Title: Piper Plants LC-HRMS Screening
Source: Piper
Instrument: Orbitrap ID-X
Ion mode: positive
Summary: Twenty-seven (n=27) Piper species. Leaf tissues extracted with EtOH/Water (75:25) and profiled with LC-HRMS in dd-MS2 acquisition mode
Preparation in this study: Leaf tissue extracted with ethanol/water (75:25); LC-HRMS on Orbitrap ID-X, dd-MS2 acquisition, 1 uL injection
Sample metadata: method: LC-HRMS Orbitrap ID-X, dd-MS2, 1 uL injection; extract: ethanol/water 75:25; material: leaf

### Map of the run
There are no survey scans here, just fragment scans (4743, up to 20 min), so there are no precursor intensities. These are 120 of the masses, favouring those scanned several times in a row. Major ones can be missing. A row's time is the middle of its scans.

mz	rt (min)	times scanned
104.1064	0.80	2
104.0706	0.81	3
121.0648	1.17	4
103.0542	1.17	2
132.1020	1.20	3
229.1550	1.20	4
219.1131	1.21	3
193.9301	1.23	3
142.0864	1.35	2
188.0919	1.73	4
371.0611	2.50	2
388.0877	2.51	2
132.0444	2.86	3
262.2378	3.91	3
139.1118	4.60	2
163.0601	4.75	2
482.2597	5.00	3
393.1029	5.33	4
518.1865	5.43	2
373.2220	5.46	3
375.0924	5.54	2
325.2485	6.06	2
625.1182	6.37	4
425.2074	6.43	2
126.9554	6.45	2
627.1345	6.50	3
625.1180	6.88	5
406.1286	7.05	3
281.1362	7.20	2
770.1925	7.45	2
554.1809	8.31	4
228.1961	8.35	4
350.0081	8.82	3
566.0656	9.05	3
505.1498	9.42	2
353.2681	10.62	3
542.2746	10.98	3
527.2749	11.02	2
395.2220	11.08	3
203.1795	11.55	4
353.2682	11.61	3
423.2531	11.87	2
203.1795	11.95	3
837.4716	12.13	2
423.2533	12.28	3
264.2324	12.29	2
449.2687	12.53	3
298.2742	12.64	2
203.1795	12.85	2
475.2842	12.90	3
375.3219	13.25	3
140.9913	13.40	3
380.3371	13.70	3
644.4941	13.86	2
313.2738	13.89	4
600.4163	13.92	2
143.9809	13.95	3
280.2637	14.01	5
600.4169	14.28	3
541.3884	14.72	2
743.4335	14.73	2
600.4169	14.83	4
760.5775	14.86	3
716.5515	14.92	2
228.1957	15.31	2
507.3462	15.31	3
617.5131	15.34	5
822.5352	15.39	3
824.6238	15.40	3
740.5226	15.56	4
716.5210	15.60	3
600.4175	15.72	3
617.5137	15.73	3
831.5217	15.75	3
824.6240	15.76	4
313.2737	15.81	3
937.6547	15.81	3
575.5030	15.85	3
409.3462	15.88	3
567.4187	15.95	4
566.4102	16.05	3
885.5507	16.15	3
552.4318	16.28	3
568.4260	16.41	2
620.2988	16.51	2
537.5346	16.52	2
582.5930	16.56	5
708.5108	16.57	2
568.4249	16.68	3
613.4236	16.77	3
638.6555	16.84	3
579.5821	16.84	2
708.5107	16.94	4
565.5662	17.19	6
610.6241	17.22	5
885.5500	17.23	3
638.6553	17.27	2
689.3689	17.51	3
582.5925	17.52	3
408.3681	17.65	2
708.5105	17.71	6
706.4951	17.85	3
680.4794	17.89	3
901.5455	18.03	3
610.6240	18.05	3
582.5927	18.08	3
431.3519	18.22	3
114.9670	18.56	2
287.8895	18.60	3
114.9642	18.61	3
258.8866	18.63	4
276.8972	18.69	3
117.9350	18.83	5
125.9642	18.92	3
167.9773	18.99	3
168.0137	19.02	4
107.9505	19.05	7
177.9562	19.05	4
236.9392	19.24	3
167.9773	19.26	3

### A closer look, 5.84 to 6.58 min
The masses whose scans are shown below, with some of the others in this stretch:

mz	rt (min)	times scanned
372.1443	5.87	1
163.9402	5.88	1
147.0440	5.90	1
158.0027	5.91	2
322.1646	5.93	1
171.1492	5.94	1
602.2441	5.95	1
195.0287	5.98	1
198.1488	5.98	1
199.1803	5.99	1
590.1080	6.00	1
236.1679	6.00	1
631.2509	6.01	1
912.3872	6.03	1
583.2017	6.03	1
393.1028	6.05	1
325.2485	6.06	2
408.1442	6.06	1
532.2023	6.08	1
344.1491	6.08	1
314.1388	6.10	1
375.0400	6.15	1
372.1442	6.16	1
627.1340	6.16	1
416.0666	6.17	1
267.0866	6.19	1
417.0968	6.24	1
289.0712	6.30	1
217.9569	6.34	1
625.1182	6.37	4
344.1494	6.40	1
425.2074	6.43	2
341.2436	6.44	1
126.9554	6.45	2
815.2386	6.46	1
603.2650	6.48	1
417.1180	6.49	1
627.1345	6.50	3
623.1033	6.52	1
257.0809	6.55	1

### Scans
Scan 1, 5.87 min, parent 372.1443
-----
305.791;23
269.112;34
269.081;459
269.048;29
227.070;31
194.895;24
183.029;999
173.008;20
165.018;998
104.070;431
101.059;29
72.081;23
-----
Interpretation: Likely formula C20H21NO6 ([M+H]+, ion C20H22NO6+). Estimated probability 0.96. Class: Flavonoids.
Assigned peaks:
- 269.081 C16H13O4+
- 183.029 C8H7O5+
- 165.018 C8H5O4+
- 104.070 C4H10NO2+

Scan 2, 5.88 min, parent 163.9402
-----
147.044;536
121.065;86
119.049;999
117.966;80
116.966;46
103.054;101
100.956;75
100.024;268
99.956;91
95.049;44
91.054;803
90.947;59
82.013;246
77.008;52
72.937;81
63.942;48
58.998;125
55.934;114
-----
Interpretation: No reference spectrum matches. No formula scored well.

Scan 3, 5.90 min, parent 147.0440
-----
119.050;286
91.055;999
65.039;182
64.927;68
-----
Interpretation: Composition C9H7O2+; not identified further. Estimated probability 1.00.
Assigned peaks:
- 119.050 C8H7O+
- 91.055 C7H7+
- 65.039 C5H5+

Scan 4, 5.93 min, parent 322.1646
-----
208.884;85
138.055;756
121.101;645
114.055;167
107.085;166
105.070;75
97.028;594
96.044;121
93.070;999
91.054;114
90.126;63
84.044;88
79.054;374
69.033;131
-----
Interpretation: Best ion formula, uncertain: C17H24NO5+. Estimated probability 0.76.
Assigned peaks:
- 138.055 C7H8NO2+
- 121.101 C9H13+
- 114.055 C5H8NO2+
- 107.085 C8H11+
- 105.070 C8H9+
- 97.028 C5H5O2+
- 96.044 C5H6NO+
- 93.070 C7H9+
- 91.054 C7H7+
- 84.044 C4H6NO+
- 79.054 C6H7+
- 69.033 C4H5O+

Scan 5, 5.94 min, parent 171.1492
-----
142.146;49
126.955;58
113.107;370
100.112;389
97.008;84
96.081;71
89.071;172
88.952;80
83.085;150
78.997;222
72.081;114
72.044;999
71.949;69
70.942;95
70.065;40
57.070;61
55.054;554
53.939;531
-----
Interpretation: Likely formula C9H18N2O ([M+H]+, ion C9H19N2O+). Estimated probability 0.96.
Structure candidates for C9H18N2O [M+H]+, most likely first:
- 3-Cyclohexyl-1,1-dimethylurea, CN(C)C(=O)NC1CCCCC1 (0.22)
- something else (0.78)
Assigned peaks:
- 113.107 C6H13N2+
- 100.112 C6H14N+
- 96.081 C6H10N+
- 89.071 C3H9N2O+
- 83.085 C6H11+
- 72.081 C4H10N+
- 72.044 C3H6NO+
- 70.065 C4H8N+
- 57.070 C4H9+
- 55.054 C4H7+

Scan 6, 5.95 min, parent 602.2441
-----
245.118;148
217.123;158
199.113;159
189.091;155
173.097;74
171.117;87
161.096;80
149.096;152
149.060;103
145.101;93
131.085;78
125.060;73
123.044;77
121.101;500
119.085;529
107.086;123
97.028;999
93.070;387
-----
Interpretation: Best ion formula, uncertain: C27H40NO14+. Estimated probability 0.77.
Assigned peaks:
- 217.123 C14H17O2+
- 189.091 C12H13O2+
- 173.097 C12H13O+
- 171.117 C13H15+
- 161.096 C11H13O+
- 149.096 C10H13O+
- 149.060 C9H9O2+
- 145.101 C11H13+
- 131.085 C10H11+
- 125.060 C7H9O2+
- 123.044 C7H7O2+
- 121.101 C9H13+
- 119.085 C9H11+
- 107.086 C8H11+
- 97.028 C5H5O2+
- 93.070 C7H9+

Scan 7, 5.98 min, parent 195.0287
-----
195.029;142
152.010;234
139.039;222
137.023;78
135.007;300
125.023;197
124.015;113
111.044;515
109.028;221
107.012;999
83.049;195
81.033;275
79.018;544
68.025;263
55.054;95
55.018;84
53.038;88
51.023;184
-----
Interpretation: Composition C9H7O5+; not identified further. Estimated probability 1.00.
Assigned peaks:
- 195.029 C9H7O5+ (precursor)
- 152.010 C7H4O4+•
- 139.039 C7H7O3+
- 137.023 C7H5O3+
- 125.023 C6H5O3+
- 124.015 C6H4O3+•
- 111.044 C6H7O2+
- 109.028 C6H5O2+
- 81.033 C5H5O+
- 79.018 C5H3O+
- 55.018 C3H3O+
- 51.023 C4H3+

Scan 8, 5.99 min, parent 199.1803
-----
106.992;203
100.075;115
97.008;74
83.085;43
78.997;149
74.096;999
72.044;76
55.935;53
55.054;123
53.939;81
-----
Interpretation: Likely formula C11H22N2O ([M+H]+, ion C11H23N2O+). Estimated probability 0.92.
Structure candidates for C11H22N2O [M+H]+, most likely first:
- 3-cyclohexyl-1,1-diethylurea, CCN(CC)C(=O)NC1CCCCC1 (0.20)
- something else (0.80)
Assigned peaks:
- 100.075 C5H10NO+
- 83.085 C6H11+
- 74.096 C4H12N+
- 72.044 C3H6NO+
- 55.054 C4H7+

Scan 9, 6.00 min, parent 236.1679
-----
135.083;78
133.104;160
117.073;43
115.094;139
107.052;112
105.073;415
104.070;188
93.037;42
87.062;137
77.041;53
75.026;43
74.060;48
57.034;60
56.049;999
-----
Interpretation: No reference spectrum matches. Tentative formulas, best first: C11H26NO2S+ 0.77. If right, neutral C11H25NO2S, [M+H]+. If C11H26NO2S+: assigned ions: 135.083 C6H15OS+, 133.104 C7H17S+, 117.073 C6H13S+, 107.052 C4H11OS+, 105.073 C5H13S+, 104.070 C4H10NO2+, 93.037 C3H9OS+, 77.041 C3H9S+, 75.026 C3H7S+, 74.060 C3H8NO+, 57.034 C3H5O+, 56.049 C3H6N+.

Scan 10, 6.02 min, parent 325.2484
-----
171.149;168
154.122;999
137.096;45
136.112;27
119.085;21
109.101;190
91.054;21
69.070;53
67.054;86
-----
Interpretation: Likely formula C18H32N2O3 ([M+H]+, ion C18H33N2O3+). Estimated probability 0.86.
Assigned peaks:
- 171.149 C9H19N2O+
- 154.122 C9H16NO+
- 137.096 C9H13O+
- 109.101 C8H13+
- 69.070 C5H9+
- 67.054 C5H7+

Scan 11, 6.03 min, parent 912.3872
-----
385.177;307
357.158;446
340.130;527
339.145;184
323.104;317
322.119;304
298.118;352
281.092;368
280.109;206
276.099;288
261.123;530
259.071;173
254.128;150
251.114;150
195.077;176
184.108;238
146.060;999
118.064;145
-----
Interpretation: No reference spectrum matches. No formula scored well. By mass alone: 118.064 C8H8N+.

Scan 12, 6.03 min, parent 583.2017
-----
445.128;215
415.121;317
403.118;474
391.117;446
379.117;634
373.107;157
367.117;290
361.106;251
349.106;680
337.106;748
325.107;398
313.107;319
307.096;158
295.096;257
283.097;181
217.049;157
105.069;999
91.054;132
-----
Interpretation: Likely O=C(CCc1ccccc1)c1c(O)c(C2OC(CO)C(O)C(O)C2O)c(O)c(C2OC(CO)C(O)C(O)C2O)c1O (C27H34O14, [M+H]+).

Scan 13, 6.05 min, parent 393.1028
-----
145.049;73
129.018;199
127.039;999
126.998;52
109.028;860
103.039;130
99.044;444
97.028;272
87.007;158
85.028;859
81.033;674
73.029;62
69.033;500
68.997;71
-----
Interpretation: Composition C15H21O12+; not identified further. Estimated probability 0.98.
Assigned peaks:
- 145.049 C6H9O4+
- 129.018 C5H5O4+
- 127.039 C6H7O3+
- 109.028 C6H5O2+
- 103.039 C4H7O3+
- 99.044 C5H7O2+
- 97.028 C5H5O2+
- 87.007 C3H3O3+
- 85.028 C4H5O2+
- 81.033 C5H5O+
- 73.029 C3H5O2+
- 69.033 C4H5O+
- 68.997 C3HO2+

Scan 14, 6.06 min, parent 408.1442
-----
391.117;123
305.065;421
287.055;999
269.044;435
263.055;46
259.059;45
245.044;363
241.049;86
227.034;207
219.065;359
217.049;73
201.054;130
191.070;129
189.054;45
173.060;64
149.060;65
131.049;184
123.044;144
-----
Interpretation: Best ion formula, uncertain: C23H22NO6+. Estimated probability 0.63.
Assigned peaks:
- 391.117 C23H19O6+
- 287.055 C15H11O6+
- 269.044 C15H9O5+
- 263.055 C13H11O6+
- 259.059 C14H11O5+
- 245.044 C13H9O5+
- 241.049 C14H9O4+
- 227.034 C13H7O4+
- 219.065 C12H11O4+
- 217.049 C12H9O4+
- 201.054 C12H9O3+
- 191.070 C11H11O3+
- 189.054 C11H9O3+
- 173.060 C11H9O2+
- 149.060 C9H9O2+
- 131.049 C9H7O+
- 123.044 C7H7O2+

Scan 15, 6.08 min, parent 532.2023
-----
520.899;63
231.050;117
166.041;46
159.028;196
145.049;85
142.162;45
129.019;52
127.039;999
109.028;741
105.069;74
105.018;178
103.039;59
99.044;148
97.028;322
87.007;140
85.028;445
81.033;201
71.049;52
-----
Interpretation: Likely formula C23H30O13 ([M+NH4]+, ion C23H34NO13+). Estimated probability 0.97.
Assigned peaks:
- 231.050 C9H11O7+
- 159.028 C6H7O5+
- 145.049 C6H9O4+
- 129.019 C5H5O4+
- 127.039 C6H7O3+
- 109.028 C6H5O2+
- 105.069 C8H9+
- 105.018 C3H5O4+
- 103.039 C4H7O3+
- 99.044 C5H7O2+
- 97.028 C5H5O2+
- 87.007 C3H3O3+
- 85.028 C4H5O2+
- 81.033 C5H5O+
- 71.049 C4H7O+

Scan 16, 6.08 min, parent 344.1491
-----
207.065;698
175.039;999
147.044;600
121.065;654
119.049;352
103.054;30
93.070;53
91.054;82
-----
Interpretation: C19H21NO5, seen as [M+H]+. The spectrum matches N-trans-Sinapoyltyramine, COc1cc(C=CC(=O)NCCc2ccc(O)cc2)cc(OC)c1O (MSI level 2).
Assigned peaks:
- 207.065 C11H11O4+
- 175.039 C10H7O3+
- 147.044 C9H7O2+ coumaroyl acylium
- 121.065 C8H9O+
- 119.049 C8H7O+
- 103.054 C8H7+
- 93.070 C7H9+
- 91.054 C7H7+ benzyl/tropylium

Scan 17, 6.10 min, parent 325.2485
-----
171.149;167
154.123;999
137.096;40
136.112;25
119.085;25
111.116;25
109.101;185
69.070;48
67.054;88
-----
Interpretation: Likely formula C18H32N2O3 ([M+H]+, ion C18H33N2O3+). Estimated probability 0.86.
Assigned peaks:
- 171.149 C9H19N2O+
- 154.123 C9H16NO+
- 109.101 C8H13+
- 69.070 C5H9+
- 67.054 C5H7+

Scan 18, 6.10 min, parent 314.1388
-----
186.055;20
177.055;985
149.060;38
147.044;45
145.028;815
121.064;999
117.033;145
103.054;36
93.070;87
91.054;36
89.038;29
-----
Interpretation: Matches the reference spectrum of feruloyltyramine. Formula C18H19NO4, ion [M+H]+, structure COc1cc(C=CC(=O)NCCc2ccc(O)cc2)ccc1O. Compound class: Phenols.
Assigned peaks:
- 177.055 C10H9O3+ feruloyl acylium
- 149.060 C9H9O2+
- 147.044 C9H7O2+ coumaroyl acylium
- 145.028 C9H5O2+
- 121.064 C8H9O+
- 117.033 C8H5O+
- 103.054 C8H7+
- 93.070 C7H9+
- 91.054 C7H7+ benzyl/tropylium

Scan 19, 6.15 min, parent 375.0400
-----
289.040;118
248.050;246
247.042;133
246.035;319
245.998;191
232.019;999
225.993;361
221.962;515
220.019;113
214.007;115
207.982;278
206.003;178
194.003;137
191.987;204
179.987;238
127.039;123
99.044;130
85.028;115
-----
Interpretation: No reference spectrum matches. No formula scored well. Losses from the precursor: C3H2O3 to 289.040, C5H7NO3 to 245.998. By mass alone: 127.039 C6H7O3+, 99.044 C5H7O2+, 85.028 C4H5O2+.

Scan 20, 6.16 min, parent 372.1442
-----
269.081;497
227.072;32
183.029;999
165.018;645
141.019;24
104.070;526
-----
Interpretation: Likely formula C20H21NO6 ([M+H]+, ion C20H22NO6+). Estimated probability 0.96.
Assigned peaks:
- 269.081 C16H13O4+
- 183.029 C8H7O5+
- 165.018 C8H5O4+
- 104.070 C4H10NO2+

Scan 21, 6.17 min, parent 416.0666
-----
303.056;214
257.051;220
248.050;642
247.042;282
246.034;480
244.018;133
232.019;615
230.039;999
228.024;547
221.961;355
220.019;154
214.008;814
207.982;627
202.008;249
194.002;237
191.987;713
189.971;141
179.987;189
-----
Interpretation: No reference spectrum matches. No formula scored well.

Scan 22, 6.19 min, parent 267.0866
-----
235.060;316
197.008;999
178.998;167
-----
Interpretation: Best ion formula, uncertain: C13H15O6+. Estimated probability 0.52.
Assigned peaks:
- 235.060 C12H11O5+
- 197.008 C8H5O6+

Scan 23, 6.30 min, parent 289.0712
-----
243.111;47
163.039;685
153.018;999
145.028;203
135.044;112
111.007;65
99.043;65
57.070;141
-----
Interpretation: Putatively Eriodictyol (C15H12O6, [M+H]+): O=C1CC(c2ccc(O)c(O)c2)Oc2cc(O)cc(O)c21 The isomer O=C1c2cc(O)cc(O)c2OCC1c1ccc(O)c(O)c1 fits about as well.
Assigned peaks:
- 163.039 C9H7O3+
- 153.018 C7H5O4+
- 145.028 C9H5O2+
- 135.044 C8H7O2+
- 111.007 C5H3O3+

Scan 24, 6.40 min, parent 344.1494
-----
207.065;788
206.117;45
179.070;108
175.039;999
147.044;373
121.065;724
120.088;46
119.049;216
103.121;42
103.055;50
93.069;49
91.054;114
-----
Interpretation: [M+H]+, C19H21NO5, COc1cc(C=CC(=O)NCCc2ccc(O)cc2)cc(OC)c1O, N-trans-Sinapoyltyramine [level 2]. Compound class: Phenylpropanoids and polyketides / Cinnamic acids and derivatives.
Assigned peaks:
- 207.065 C11H11O4+
- 179.070 C10H11O3+
- 175.039 C10H7O3+
- 147.044 C9H7O2+ coumaroyl acylium
- 121.065 C8H9O+
- 119.049 C8H7O+
- 103.055 C8H7+
- 93.069 C7H9+
- 91.054 C7H7+ benzyl/tropylium

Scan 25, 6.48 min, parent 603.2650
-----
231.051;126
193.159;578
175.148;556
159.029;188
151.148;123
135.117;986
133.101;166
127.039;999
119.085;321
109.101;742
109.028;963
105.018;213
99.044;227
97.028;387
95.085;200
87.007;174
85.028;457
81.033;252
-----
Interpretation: Composition C28H43O14+; not identified further. Estimated probability 0.95.
Assigned peaks:
- 193.159 C13H21O+
- 175.148 C13H19+
- 159.029 C6H7O5+
- 151.148 C11H19+
- 135.117 C10H15+
- 133.101 C10H13+
- 127.039 C6H7O3+
- 119.085 C9H11+
- 109.101 C8H13+
- 109.028 C6H5O2+
- 105.018 C3H5O4+
- 99.044 C5H7O2+
- 97.028 C5H5O2+
- 95.085 C7H11+
- 87.007 C3H3O3+
- 85.028 C4H5O2+
- 81.033 C5H5O+

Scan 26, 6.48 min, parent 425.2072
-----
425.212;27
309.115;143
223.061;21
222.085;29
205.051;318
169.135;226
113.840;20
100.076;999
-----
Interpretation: Best ion formula, uncertain: C24H29N2O5+. Estimated probability 0.54.
Assigned peaks:
- 309.115 C22H15NO+•
- 100.076 C5H10NO+

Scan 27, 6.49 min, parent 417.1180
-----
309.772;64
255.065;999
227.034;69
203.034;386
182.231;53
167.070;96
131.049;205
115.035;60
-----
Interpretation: [M+H]+ of C21H20O9; probably Daidzin, O=c1c(-c2ccc(O)cc2)coc2cc(OC3OC(CO)C(O)C(O)C3O)ccc12 or a near isomer. Estimated probability 0.79.
Assigned peaks:
- 255.065 C15H11O4+
- 227.034 C13H7O4+
- 203.034 C11H7O4+
- 167.070 C9H11O3+
- 131.049 C9H7O+

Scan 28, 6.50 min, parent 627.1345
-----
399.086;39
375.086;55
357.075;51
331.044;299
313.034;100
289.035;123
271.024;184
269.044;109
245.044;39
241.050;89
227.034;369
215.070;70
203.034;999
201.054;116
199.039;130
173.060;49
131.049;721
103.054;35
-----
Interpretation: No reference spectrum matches. Tentative formulas, best first: C30H27O15+ 0.85. If right, neutral C30H26O15, [M+H]+. If C30H27O15+: peaks explained: 375.086 C22H15O6+, 357.075 C22H13O5+, 331.044 C16H11O8+, 313.034 C16H9O7+, 289.035 C14H9O7+, 269.044 C15H9O5+, 241.050 C14H9O4+, 227.034 C13H7O4+, 215.070 C13H11O3+, 203.034 C11H7O4+, 201.054 C12H9O3+, 199.039 C12H7O3+, 173.060 C11H9O2+, 131.049 C9H7O+.

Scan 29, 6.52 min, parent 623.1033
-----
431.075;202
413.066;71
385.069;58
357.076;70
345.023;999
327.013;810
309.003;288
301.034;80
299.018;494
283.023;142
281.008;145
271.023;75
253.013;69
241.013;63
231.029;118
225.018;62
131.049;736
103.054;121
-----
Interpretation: Best ion formula, uncertain: C30H23O15+. Estimated probability 0.88.
Assigned peaks:
- 431.075 C24H15O8+
- 413.066 C24H13O7+
- 385.069 C23H13O6+
- 357.076 C22H13O5+
- 345.023 C16H9O9+
- 301.034 C15H9O7+
- 231.029 C12H7O5+
- 131.049 C9H7O+
- 103.054 C8H7+

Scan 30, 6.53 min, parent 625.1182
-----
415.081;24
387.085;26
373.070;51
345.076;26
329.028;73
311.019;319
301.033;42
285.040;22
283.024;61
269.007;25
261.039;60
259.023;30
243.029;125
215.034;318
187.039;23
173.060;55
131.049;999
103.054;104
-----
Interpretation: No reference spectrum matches. Tentative formulas, best first: C30H25O15+ 0.84. If right, neutral C30H24O15, [M+H]+. If C30H25O15+: peaks explained: 373.070 C22H13O6+, 329.028 C16H9O8+, 261.039 C13H9O6+, 243.029 C13H7O5+, 215.034 C12H7O4+, 173.060 C11H9O2+, 131.049 C9H7O+, 103.054 C8H7+.

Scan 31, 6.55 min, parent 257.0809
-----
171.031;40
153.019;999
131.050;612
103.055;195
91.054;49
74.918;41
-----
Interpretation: Best ion formula, uncertain: C15H13O4+. This ion alone may not settle the call.

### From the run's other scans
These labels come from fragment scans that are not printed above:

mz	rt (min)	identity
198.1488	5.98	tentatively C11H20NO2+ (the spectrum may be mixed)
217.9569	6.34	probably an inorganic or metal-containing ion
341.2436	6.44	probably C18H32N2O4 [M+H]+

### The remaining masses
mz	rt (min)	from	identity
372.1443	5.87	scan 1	probably C20H21NO6 [M+H]+
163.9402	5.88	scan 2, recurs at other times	unknown (perhaps background, or a peak's tail)
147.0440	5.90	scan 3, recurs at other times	C9H7O2+ (perhaps background, or a peak's tail)
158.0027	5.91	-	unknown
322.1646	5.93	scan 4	tentatively C17H24NO5+
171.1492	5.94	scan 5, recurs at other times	probably C9H18N2O [M+H]+ (perhaps background, or a peak's tail)
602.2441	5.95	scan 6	tentatively C27H40NO14+
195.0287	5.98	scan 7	C9H7O5+
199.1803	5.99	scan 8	probably C11H22N2O [M+H]+
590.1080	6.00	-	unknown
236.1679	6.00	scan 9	unknown
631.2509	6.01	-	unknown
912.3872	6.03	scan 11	unknown
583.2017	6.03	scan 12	likely O=C(CCc1ccccc1)c1c(O)c(C2OC(CO)C(O)C(O)C2O)c(O)c(C2OC(CO)C(O)C(O)C2O)c1O, C27H34O14 [M+H]+
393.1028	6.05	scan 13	C15H21O12+
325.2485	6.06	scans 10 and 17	probably C18H32N2O3 [M+H]+
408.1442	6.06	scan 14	tentatively C23H22NO6+
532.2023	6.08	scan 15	probably C23H30O13 [M+NH4]+
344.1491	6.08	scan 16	putatively N-trans-Sinapoyltyramine, C19H21NO5 [M+H]+
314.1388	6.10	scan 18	putatively feruloyltyramine, C18H19NO4 [M+H]+
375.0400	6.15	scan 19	unknown
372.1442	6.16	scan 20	probably C20H21NO6 [M+H]+
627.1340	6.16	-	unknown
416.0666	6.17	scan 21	unknown
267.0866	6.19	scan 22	tentatively C13H15O6+
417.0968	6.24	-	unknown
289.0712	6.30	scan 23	putatively Eriodictyol or an isomer, C15H12O6 [M+H]+
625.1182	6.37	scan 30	unknown
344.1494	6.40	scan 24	putatively N-trans-Sinapoyltyramine, C19H21NO5 [M+H]+
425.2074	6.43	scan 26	tentatively C24H29N2O5+
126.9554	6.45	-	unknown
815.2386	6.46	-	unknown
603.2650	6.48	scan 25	C28H43O14+
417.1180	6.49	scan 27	likely Daidzin or an isomer, C21H20O9 [M+H]+
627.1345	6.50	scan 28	unknown
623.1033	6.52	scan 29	tentatively C30H23O15+
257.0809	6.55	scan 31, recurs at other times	tentatively C15H13O4+ (perhaps background, or a peak's tail)